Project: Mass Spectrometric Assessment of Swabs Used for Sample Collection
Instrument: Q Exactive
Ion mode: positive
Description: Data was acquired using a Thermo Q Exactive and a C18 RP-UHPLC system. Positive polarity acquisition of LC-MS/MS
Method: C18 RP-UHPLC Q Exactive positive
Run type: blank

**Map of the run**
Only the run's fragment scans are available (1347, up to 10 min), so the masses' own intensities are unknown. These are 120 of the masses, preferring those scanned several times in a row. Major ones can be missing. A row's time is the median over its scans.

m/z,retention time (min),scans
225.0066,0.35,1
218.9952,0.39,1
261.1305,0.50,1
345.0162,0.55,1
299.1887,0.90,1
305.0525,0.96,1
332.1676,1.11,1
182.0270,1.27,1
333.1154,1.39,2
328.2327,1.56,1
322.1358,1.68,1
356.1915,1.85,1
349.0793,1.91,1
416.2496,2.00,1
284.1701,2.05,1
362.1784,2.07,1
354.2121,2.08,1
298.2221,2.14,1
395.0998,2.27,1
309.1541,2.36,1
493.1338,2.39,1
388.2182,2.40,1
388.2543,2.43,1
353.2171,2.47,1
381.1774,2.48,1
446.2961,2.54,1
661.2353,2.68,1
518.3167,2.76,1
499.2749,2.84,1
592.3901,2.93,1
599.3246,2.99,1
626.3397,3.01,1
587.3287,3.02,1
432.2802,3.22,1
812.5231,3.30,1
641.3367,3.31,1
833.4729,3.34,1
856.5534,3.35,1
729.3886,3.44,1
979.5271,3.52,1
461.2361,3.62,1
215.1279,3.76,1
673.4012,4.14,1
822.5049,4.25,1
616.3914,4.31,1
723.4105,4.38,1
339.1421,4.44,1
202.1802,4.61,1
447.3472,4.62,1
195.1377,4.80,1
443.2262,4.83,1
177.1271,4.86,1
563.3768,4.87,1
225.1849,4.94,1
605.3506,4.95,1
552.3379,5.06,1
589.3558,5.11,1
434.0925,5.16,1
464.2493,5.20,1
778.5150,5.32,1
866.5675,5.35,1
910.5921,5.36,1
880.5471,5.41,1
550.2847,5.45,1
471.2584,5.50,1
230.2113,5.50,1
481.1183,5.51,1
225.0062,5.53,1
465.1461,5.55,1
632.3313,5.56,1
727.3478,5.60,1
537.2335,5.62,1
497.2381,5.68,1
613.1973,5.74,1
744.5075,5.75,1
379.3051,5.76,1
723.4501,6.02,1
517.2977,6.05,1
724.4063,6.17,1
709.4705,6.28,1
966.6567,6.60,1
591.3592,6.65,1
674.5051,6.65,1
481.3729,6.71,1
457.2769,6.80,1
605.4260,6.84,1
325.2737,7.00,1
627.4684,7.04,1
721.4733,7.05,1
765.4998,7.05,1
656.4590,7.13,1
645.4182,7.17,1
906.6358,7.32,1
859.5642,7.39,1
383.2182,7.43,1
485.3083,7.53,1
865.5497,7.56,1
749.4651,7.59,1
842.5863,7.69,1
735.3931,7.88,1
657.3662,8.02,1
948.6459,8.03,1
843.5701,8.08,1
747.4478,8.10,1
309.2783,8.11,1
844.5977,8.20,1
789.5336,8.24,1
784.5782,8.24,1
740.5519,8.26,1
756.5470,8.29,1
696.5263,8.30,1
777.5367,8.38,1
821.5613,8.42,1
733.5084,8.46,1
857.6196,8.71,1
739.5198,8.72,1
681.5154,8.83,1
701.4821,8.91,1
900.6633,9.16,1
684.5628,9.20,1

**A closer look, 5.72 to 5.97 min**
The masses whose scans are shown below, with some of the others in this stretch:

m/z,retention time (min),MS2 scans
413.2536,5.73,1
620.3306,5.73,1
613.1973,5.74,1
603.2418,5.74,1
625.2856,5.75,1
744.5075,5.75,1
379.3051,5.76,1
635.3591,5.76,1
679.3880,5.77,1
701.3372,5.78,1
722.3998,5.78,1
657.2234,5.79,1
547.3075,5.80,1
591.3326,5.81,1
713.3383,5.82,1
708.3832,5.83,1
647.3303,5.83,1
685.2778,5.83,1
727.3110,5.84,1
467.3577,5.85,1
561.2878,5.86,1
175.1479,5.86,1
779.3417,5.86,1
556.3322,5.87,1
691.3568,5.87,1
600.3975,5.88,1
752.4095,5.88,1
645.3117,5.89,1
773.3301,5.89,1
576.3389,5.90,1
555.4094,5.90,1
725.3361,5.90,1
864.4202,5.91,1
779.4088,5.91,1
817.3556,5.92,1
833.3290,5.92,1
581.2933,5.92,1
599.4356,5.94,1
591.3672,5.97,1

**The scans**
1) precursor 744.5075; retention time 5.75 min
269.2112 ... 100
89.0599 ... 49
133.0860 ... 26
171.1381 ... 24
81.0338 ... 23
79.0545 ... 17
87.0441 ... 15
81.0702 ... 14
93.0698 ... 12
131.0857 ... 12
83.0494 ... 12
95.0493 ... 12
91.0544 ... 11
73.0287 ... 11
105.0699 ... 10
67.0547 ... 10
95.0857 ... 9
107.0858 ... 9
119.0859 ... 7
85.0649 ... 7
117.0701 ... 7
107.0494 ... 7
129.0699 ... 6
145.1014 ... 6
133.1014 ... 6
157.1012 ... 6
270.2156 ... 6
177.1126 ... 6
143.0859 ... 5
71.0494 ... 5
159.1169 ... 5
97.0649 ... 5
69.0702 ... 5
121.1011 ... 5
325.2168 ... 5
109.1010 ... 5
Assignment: Small ions: 171.1381 C10H19O2+, 159.1169 C12H15+, 157.1012 C12H13+, 145.1014 C11H13+, 143.0859 C11H11+, 131.0857 C10H11+, 129.0699 C10H9+, 119.0859 C9H11+, 117.0701 C9H9+, 107.0858 C8H11+, 107.0494 C7H7O+, 105.0699 C8H9+, 97.0649 C6H9O+, 95.0857 C7H11+, 95.0493 C6H7O+, 93.0698 C7H9+, 91.0544 C7H7+, 89.0599 C4H9O2+, 87.0441 C4H7O2+, 85.0649 C5H9O+, 83.0494 C5H7O+, 81.0702 C6H9+, 81.0338 C5H5O+, 79.0545 C6H7+, 73.0287 C3H5O2+, 71.0494 C4H7O+, 69.0702 C5H9+, 67.0547 C5H7+. Tentative formulas, best first: C43H70NO9+ 0.15. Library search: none.

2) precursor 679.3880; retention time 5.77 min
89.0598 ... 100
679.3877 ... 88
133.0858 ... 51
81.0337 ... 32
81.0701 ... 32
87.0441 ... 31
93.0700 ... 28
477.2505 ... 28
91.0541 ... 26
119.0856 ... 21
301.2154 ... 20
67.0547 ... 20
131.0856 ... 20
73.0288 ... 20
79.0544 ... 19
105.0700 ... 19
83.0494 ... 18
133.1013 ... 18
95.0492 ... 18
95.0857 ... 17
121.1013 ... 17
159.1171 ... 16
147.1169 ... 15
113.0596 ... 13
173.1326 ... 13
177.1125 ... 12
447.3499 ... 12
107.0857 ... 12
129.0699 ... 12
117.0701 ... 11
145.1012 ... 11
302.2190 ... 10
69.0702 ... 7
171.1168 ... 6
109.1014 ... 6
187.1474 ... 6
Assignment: Small ions: 173.1326 C13H17+, 171.1168 C13H15+, 159.1171 C12H15+, 147.1169 C11H15+, 145.1012 C11H13+, 131.0856 C10H11+, 129.0699 C10H9+, 121.1013 C9H13+, 119.0856 C9H11+, 117.0701 C9H9+, 113.0596 C6H9O2+, 109.1014 C8H13+, 107.0857 C8H11+, 105.0700 C8H9+, 95.0857 C7H11+, 95.0492 C6H7O+, 93.0700 C7H9+, 91.0541 C7H7+, 89.0598 C4H9O2+, 87.0441 C4H7O2+, 83.0494 C5H7O+, 81.0701 C6H9+, 81.0337 C5H5O+, 79.0544 C6H7+, 73.0288 C3H5O2+, 69.0702 C5H9+, 67.0547 C5H7+. Tentative formulas, best first: C33H59O14+ 0.16. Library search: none.

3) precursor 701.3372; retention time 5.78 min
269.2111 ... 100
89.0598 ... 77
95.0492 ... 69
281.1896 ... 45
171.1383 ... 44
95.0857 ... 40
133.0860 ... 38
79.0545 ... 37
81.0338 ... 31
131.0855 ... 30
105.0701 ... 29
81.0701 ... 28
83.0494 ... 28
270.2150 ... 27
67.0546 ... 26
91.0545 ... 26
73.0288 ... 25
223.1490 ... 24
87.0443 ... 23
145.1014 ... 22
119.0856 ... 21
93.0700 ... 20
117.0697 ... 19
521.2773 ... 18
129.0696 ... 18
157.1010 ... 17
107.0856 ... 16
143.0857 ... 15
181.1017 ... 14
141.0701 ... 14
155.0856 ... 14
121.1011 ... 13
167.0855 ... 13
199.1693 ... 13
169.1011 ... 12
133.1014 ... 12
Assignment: Tentative formulas, best first: C34H53O15+ 0.81. The first would be C34H52O15 as [M+H]+. Assuming C34H53O15+: assigned product ions: 521.2773 C28H41O9+, 281.1896 C20H25O+, 269.2111 C16H29O3+, 223.1490 C17H19+, 199.1693 C12H23O2+, 181.1017 C14H13+, 171.1383 C10H19O2+, 169.1011 C13H13+, 167.0855 C13H11+, 157.1010 C12H13+, 155.0856 C12H11+, 145.1014 C11H13+, 143.0857 C11H11+, 141.0701 C11H9+, 131.0855 C10H11+, 129.0696 C10H9+, 121.1011 C9H13+, 119.0856 C9H11+, 117.0697 C9H9+, 107.0856 C8H11+, 105.0701 C8H9+, 95.0857 C7H11+, 95.0492 C6H7O+, 93.0700 C7H9+, 91.0545 C7H7+, 89.0598 C4H9O2+, 87.0443 C4H7O2+, 83.0494 C5H7O+, 81.0701 C6H9+, 81.0338 C5H5O+, 79.0545 C6H7+, 73.0288 C3H5O2+, 67.0546 C5H7+. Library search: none.

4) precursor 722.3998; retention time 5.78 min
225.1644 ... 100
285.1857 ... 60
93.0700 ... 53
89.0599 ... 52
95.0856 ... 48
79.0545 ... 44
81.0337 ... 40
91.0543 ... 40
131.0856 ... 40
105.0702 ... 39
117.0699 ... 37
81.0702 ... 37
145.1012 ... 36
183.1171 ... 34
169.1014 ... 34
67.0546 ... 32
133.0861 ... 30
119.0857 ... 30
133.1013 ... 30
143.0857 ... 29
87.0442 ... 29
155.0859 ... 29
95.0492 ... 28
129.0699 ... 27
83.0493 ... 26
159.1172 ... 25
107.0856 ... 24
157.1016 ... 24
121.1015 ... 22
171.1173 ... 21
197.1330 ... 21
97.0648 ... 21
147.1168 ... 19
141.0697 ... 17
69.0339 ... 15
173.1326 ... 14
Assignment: Small ions: 173.1326 C13H17+, 171.1173 C13H15+, 169.1014 C13H13+, 159.1172 C12H15+, 157.1016 C12H13+, 155.0859 C12H11+, 147.1168 C11H15+, 145.1012 C11H13+, 143.0857 C11H11+, 141.0697 C11H9+, 131.0856 C10H11+, 129.0699 C10H9+, 121.1015 C9H13+, 119.0857 C9H11+, 117.0699 C9H9+, 107.0856 C8H11+, 105.0702 C8H9+, 97.0648 C6H9O+, 95.0856 C7H11+, 95.0492 C6H7O+, 93.0700 C7H9+, 91.0543 C7H7+, 89.0599 C4H9O2+, 87.0442 C4H7O2+, 83.0493 C5H7O+, 81.0702 C6H9+, 81.0337 C5H5O+, 79.0545 C6H7+, 69.0339 C4H5O+, 67.0546 C5H7+. Tentative formulas, best first: C31H64NO15S+ 0.09. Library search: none.

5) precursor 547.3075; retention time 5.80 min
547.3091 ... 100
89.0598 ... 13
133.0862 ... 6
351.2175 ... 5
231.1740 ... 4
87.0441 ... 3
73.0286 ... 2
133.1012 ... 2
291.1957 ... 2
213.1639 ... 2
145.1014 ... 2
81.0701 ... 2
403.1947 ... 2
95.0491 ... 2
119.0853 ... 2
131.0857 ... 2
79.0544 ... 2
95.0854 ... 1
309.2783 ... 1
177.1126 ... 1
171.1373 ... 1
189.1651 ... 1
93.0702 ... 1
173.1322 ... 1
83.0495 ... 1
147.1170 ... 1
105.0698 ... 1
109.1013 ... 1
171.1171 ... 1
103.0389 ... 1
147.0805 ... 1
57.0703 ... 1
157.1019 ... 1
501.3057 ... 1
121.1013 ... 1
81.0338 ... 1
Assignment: Small ions: 173.1322 C13H17+, 171.1171 C13H15+, 157.1019 C12H13+, 147.1170 C11H15+, 145.1014 C11H13+, 131.0857 C10H11+, 119.0853 C9H11+, 109.1013 C8H13+, 105.0698 C8H9+, 103.0389 C4H7O3+, 95.0854 C7H11+, 95.0491 C6H7O+, 93.0702 C7H9+, 89.0598 C4H9O2+, 87.0441 C4H7O2+, 83.0495 C5H7O+, 81.0701 C6H9+, 79.0544 C6H7+, 73.0286 C3H5O2+, 57.0703 C4H9+. Formula: undetermined. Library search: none.

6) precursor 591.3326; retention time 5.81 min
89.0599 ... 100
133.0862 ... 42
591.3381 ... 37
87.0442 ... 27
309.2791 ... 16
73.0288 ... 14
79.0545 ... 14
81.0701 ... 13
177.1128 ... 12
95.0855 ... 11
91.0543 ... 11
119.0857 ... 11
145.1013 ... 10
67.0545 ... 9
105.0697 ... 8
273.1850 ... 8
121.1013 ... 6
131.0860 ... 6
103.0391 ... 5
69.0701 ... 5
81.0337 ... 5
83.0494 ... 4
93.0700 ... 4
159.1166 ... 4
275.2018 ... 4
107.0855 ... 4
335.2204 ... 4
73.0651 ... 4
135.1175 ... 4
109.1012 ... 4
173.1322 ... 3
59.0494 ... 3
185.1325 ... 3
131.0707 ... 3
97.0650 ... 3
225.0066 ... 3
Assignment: Likely formula C27H52O12 ([M+Na]+, ion C27H52NaO12+). Likely class: Carboxylic acids and derivatives. This ion alone may not settle the call.
Peak assignments: 67.0545: C5H7+ | 69.0701: C5H9+ | 73.0288: C3H5O2+ | 79.0545: C6H7+ | 81.0337: C5H5O+ | 81.0701: C6H9+ | 83.0494: C5H7O+ | 87.0442: C4H7O2+ | 89.0599: C4H9O2+ | 91.0543: C7H7+ | 93.0700: C7H9+ | 95.0855: C7H11+ | 103.0391: C4H7O3+ | 105.0697: C8H9+ | 119.0857: C9H11+ | 121.1013: C9H13+ | 131.0860: C10H11+ | 145.1013: C11H13+ | 159.1166: C12H15+ | 273.1850: C18H25O2+ | 309.2791: C20H37O2+ | 591.3381: precursor

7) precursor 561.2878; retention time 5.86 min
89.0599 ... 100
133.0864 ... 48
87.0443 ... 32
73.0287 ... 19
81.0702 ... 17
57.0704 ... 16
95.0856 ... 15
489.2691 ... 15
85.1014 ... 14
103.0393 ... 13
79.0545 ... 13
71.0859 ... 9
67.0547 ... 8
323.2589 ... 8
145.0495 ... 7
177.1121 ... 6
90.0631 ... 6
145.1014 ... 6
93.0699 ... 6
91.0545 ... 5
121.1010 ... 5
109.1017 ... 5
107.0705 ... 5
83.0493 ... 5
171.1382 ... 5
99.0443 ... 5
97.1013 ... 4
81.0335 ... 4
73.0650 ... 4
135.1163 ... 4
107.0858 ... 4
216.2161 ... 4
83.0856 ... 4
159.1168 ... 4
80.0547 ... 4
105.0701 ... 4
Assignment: Likely formula C25H46O12 ([M+Na]+, ion C25H46NaO12+). This ion alone may not settle the call.
Peak assignments: 57.0704: C4H9+ | 67.0547: C5H7+ | 71.0859: C5H11+ | 73.0287: C3H5O2+ | 73.0650: C4H9O+ | 79.0545: C6H7+ | 81.0335: C5H5O+ | 81.0702: C6H9+ | 83.0493: C5H7O+ | 83.0856: C6H11+ | 85.1014: C6H13+ | 87.0443: C4H7O2+ | 89.0599: C4H9O2+ | 91.0545: C7H7+ | 93.0699: C7H9+ | 95.0856: C7H11+ | 97.1013: C7H13+ | 99.0443: C5H7O2+ | 103.0393: C4H7O3+ | 107.0705: C4H11O3+ | 107.0858: C8H11+ | 109.1017: C8H13+ | 121.1010: C9H13+ | 135.1163: C10H15+ | 145.0495: C6H9O4+ | 145.1014: C11H13+ | 159.1168: C12H15+ | 171.1382: C10H19O2+ | 323.2589: C20H35O3+

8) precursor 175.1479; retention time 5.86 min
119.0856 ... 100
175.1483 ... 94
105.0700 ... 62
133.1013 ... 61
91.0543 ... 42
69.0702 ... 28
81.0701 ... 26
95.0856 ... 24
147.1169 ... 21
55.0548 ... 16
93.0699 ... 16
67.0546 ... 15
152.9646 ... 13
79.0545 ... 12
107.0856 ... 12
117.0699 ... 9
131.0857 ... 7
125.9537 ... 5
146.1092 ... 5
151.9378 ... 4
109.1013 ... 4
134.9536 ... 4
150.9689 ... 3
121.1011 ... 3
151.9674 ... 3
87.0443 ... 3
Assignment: The ion is C13H19+.
Peak assignments: 55.0548: C4H7+ | 67.0546: C5H7+ | 69.0702: C5H9+ | 79.0545: C6H7+ (loss of C7H12) | 81.0701: C6H9+ (loss of C7H10) | 91.0543: C7H7+ (loss of C6H12) | 93.0699: C7H9+ (loss of C6H10) | 95.0856: C7H11+ (loss of C6H8) | 105.0700: C8H9+ (loss of C5H10) | 107.0856: C8H11+ (loss of C5H8) | 117.0699: C9H9+ (loss of C4H10) | 119.0856: C9H11+ (loss of C4H8) | 131.0857: C10H11+ (loss of C3H8) | 147.1169: C11H15+ (loss of C2H4) | 175.1483: precursor

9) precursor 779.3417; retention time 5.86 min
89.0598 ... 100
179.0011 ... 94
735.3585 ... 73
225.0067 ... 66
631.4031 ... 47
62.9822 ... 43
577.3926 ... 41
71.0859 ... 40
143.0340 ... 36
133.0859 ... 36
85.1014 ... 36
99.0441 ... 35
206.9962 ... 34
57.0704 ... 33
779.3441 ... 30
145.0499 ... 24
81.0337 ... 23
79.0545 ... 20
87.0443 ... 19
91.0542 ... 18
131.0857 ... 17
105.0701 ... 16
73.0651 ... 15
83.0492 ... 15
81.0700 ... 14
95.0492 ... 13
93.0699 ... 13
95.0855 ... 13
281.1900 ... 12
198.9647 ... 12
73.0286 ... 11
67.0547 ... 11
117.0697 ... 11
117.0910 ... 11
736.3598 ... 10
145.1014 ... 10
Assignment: Small ions: 145.1014 C11H13+, 145.0499 C6H9O4+, 131.0857 C10H11+, 117.0910 C6H13O2+, 117.0697 C9H9+, 105.0701 C8H9+, 99.0441 C5H7O2+, 95.0855 C7H11+, 95.0492 C6H7O+, 93.0699 C7H9+, 91.0542 C7H7+, 89.0598 C4H9O2+, 87.0443 C4H7O2+, 85.1014 C6H13+, 83.0492 C5H7O+, 81.0700 C6H9+, 81.0337 C5H5O+, 79.0545 C6H7+, 73.0651 C4H9O+, 73.0286 C3H5O2+, 71.0859 C5H11+, 67.0547 C5H7+, 57.0704 C4H9+. Formula: undetermined. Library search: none.

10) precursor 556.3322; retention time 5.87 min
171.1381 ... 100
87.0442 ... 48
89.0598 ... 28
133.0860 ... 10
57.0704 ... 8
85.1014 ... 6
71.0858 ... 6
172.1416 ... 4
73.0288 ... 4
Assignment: Comes out with scan 7, and the two masses fit one molecule, C25H46O12, as [M+Na]+ there and [M+NH4]+ here. The ion is then C25H50NO12+.
Peak assignments: 57.0704: C4H9+ | 71.0858: C5H11+ | 85.1014: C6H13+ | 87.0442: C4H7O2+ | 89.0598: C4H9O2+ | 171.1381: C10H19O2+

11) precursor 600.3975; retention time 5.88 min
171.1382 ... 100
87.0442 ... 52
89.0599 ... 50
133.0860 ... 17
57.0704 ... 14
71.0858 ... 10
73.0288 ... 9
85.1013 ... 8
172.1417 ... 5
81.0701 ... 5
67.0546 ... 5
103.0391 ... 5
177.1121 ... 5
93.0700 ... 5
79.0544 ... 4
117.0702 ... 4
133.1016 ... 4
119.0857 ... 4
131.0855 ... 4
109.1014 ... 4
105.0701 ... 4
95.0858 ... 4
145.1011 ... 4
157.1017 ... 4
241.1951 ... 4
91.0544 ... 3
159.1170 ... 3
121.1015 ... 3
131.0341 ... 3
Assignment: Likely formula C28H54O12 ([M+NH4]+, ion C28H58NO12+). Likely class: Fatty Acyls.
Chance of each structure for C28H54O12 [M+NH4]+: CCCCCCCC(=O)OCCOCCOCCOCCOCCOCCOCCOCCOCCOC(C)=O (0.10) | CCCCCCCC(=O)OCCOCCOCCOCCOCCOCCOCCOCCOCCC(=O)OC (0.09) | CCCCC(CC)C(=O)OCCOCCOCCOCCOCCOCCOCCOCCOCCOC(C)=O (0.05) | other (0.76)
Peak assignments: 57.0704: C4H9+ | 67.0546: C5H7+ | 71.0858: C5H11+ | 73.0288: C3H5O2+ | 79.0544: C6H7+ | 81.0701: C6H9+ | 85.1013: C6H13+ | 87.0442: C4H7O2+ | 89.0599: C4H9O2+ | 93.0700: C7H9+ | 103.0391: C4H7O3+ | 171.1382: C10H19O2+

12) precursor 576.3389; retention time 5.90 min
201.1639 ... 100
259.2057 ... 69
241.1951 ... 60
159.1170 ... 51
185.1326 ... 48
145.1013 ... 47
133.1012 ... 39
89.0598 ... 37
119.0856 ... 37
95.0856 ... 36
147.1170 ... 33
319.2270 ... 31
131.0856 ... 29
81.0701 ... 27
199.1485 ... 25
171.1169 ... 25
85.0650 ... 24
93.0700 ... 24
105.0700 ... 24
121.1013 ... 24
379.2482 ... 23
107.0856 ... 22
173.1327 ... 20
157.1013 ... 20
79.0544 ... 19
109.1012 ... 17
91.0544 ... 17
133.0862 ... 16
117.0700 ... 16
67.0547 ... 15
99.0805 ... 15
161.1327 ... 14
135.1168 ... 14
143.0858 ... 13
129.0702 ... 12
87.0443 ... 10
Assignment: Likely formula C28H46O11 ([M+NH4]+, ion C28H50NO11+).
Peak assignments: 67.0547: C5H7+ | 79.0544: C6H7+ | 81.0701: C6H9+ | 85.0650: C5H9O+ | 87.0443: C4H7O2+ | 89.0598: C4H9O2+ | 91.0544: C7H7+ | 93.0700: C7H9+ | 95.0856: C7H11+ | 99.0805: C6H11O+ | 105.0700: C8H9+ | 107.0856: C8H11+ | 109.1012: C8H13+ | 117.0700: C9H9+ | 119.0856: C9H11+ | 121.1013: C9H13+ | 129.0702: C10H9+ | 131.0856: C10H11+ | 135.1168: C10H15+ | 143.0858: C11H11+ | 145.1013: C11H13+ | 147.1170: C11H15+ | 157.1013: C12H13+ | 159.1170: C12H15+ | 161.1327: C12H17+ | 171.1169: C13H15+ | 173.1327: C13H17+ | 185.1326: C14H17+ | 199.1485: C15H19+ | 201.1639: C15H21+ | 241.1951: C18H25+ | 259.2057: C18H27O+ | 319.2270: C20H31O3+ | 379.2482: C22H35O5+

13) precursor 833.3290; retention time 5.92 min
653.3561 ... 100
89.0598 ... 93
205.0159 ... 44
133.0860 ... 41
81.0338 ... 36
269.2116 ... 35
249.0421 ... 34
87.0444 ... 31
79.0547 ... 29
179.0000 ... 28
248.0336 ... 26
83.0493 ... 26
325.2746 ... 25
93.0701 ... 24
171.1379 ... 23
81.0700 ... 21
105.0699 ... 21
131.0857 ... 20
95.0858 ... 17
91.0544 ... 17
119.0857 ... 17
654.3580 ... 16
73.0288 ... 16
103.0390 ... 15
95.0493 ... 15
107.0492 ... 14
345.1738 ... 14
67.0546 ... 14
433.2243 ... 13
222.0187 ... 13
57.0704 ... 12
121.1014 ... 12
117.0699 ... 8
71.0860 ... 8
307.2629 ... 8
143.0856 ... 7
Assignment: Small ions: 143.0856 C11H11+, 131.0857 C10H11+, 121.1014 C9H13+, 119.0857 C9H11+, 117.0699 C9H9+, 107.0492 C7H7O+, 105.0699 C8H9+, 103.0390 C4H7O3+, 95.0858 C7H11+, 95.0493 C6H7O+, 93.0701 C7H9+, 91.0544 C7H7+, 89.0598 C4H9O2+, 87.0444 C4H7O2+, 83.0493 C5H7O+, 81.0700 C6H9+, 81.0338 C5H5O+, 79.0547 C6H7+, 73.0288 C3H5O2+, 71.0860 C5H11+, 67.0546 C5H7+, 57.0704 C4H9+. Formula: undetermined. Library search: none.

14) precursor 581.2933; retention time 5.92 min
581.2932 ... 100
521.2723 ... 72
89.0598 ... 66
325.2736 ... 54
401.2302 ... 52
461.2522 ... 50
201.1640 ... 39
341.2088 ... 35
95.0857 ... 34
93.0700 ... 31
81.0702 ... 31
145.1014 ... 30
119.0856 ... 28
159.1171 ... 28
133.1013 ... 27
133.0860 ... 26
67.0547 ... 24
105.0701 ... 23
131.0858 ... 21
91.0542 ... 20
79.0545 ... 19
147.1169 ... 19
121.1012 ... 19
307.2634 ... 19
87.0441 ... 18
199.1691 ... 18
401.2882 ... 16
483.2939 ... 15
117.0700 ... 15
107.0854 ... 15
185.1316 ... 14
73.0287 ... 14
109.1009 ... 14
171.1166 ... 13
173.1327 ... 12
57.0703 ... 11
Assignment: Appears at about the same time as scan 12, and together they fit one molecule, C28H46O11, as [M+NH4]+ there and [M+Na]+ here. So this ion is probably C28H46NaO11+.
Peak assignments: 57.0703: C4H9+ | 67.0547: C5H7+ | 73.0287: C3H5O2+ | 79.0545: C6H7+ | 81.0702: C6H9+ | 87.0441: C4H7O2+ | 89.0598: C4H9O2+ | 91.0542: C7H7+ | 93.0700: C7H9+ | 95.0857: C7H11+ | 105.0701: C8H9+ | 107.0854: C8H11+ | 109.1009: C8H13+ | 117.0700: C9H9+ | 119.0856: C9H11+ | 121.1012: C9H13+ | 131.0858: C10H11+ | 145.1014: C11H13+ | 147.1169: C11H15+ | 159.1171: C12H15+ | 171.1166: C13H15+ | 173.1327: C13H17+ | 199.1691: C12H23O2+ | 201.1640: C15H21+ | 307.2634: C20H35O2+ | 325.2736: C20H37O3+ | 341.2088: C20H30NaO3+ | 401.2302: C22H34NaO5+ | 401.2882: C20H42NaO6+ | 521.2723: C26H42NaO9+ (loss of C2H4O2) | 581.2932: precursor

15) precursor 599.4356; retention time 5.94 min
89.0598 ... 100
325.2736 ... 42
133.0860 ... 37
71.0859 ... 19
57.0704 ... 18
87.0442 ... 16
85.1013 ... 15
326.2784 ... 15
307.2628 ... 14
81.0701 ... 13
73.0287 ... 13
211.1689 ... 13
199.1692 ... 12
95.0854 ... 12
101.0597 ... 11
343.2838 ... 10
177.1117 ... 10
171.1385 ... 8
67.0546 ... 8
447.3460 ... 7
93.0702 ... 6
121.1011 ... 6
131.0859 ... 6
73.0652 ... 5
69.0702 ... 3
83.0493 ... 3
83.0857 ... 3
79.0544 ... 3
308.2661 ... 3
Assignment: [M+H]+ of C30H62O11; a weak lead is CCCCCCCCCCOCCOCCOCCOCCOCCOCCOCCOCCOCCOCCO or something close to it.
Chance of each structure for C30H62O11 [M+H]+: CCCCCCCCCCOCCOCCOCCOCCOCCOCCOCCOCCOCCOCCO (0.13) | other (0.87)
Peak assignments: 57.0704: C4H9+ | 67.0546: C5H7+ | 71.0859: C5H11+ | 73.0287: C3H5O2+ | 73.0652: C4H9O+ | 81.0701: C6H9+ | 85.1013: C6H13+ | 87.0442: C4H7O2+ | 89.0598: C4H9O2+ | 93.0702: C7H9+ | 95.0854: C7H11+ | 101.0597: C5H9O2+ | 121.1011: C9H13+ | 131.0859: C10H11+ | 171.1385: C10H19O2+ | 199.1692: C12H23O2+ | 211.1689: C13H23O2+ | 307.2628: C20H35O2+ | 325.2736: C20H37O3+

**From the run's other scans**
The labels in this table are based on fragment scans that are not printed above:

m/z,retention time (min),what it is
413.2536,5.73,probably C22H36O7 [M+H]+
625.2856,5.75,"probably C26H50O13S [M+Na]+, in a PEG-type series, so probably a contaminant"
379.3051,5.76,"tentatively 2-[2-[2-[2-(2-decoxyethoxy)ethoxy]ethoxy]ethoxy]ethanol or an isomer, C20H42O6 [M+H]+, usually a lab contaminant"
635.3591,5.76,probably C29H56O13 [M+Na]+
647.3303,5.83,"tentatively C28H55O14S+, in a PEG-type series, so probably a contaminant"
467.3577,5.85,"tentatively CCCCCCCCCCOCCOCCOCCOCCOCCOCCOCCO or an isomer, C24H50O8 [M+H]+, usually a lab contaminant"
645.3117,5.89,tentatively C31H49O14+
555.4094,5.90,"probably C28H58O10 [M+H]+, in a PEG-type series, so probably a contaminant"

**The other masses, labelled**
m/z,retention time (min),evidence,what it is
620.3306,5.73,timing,"probably [M+NH4]+ of the molecule that gives 625.2856 (C26H50O13S), in a PEG-type series, so probably a contaminant"
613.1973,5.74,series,"likely an ethoxylated polymer, one of a series 44.026 Da apart in neutral mass"
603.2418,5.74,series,"likely an ethoxylated polymer, one of a series 44.026 Da apart in neutral mass"
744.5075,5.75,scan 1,no label
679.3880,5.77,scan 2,no label
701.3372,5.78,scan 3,no label
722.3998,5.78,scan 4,no label
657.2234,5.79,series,"likely an ethoxylated polymer, one of a series 44.026 Da apart in neutral mass"
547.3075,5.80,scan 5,no label
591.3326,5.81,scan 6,probably C27H52O12 [M+Na]+
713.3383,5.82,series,"likely an ethoxylated polymer, one of a series 44.026 Da apart in neutral mass"
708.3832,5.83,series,"likely an ethoxylated polymer, one of a series 44.026 Da apart in neutral mass"
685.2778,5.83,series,"likely an ethoxylated polymer, one of a series 44.026 Da apart in neutral mass"
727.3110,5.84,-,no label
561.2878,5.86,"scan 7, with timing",probably [M+Na]+ of the molecule that gives 556.3322 (C25H46O12)
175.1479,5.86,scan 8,C13H19+
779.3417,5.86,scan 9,no label
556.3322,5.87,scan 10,probably C25H46O12 [M+NH4]+
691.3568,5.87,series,"likely an ethoxylated polymer, one of a series 44.026 Da apart in neutral mass"
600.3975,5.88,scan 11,probably C28H54O12 [M+NH4]+
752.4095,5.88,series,"likely an ethoxylated polymer, one of a series 44.026 Da apart in neutral mass"
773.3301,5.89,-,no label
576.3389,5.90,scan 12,probably C28H46O11 [M+NH4]+
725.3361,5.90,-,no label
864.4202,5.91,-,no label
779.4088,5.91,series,"likely an ethoxylated polymer, one of a series 44.026 Da apart in neutral mass"
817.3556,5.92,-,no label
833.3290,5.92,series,"likely an ethoxylated polymer, one of a series 44.026 Da apart in neutral mass"
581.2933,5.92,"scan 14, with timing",probably [M+Na]+ of the molecule that gives 576.3389 (C28H46O11)
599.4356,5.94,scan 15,"tentatively CCCCCCCCCCOCCOCCOCCOCCOCCOCCOCCOCCOCCOCCO or an isomer, C30H62O11 [M+H]+, usually a lab contaminant"
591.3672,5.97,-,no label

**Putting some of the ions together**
- At 5.75 min, 2 masses probably come from one molecule, C26H50O13S, in a PEG-type series, so probably a contaminant: 625.2856 [M+Na]+ and 620.3306 [M+NH4]+.
- At 5.87 min, 2 masses probably come from one molecule, C25H46O12: 556.3322 [M+NH4]+ and 561.2878 [M+Na]+.
- At 5.90 min, 2 masses probably come from one molecule, C28H46O11: 576.3389 [M+NH4]+ and 581.2933 [M+Na]+.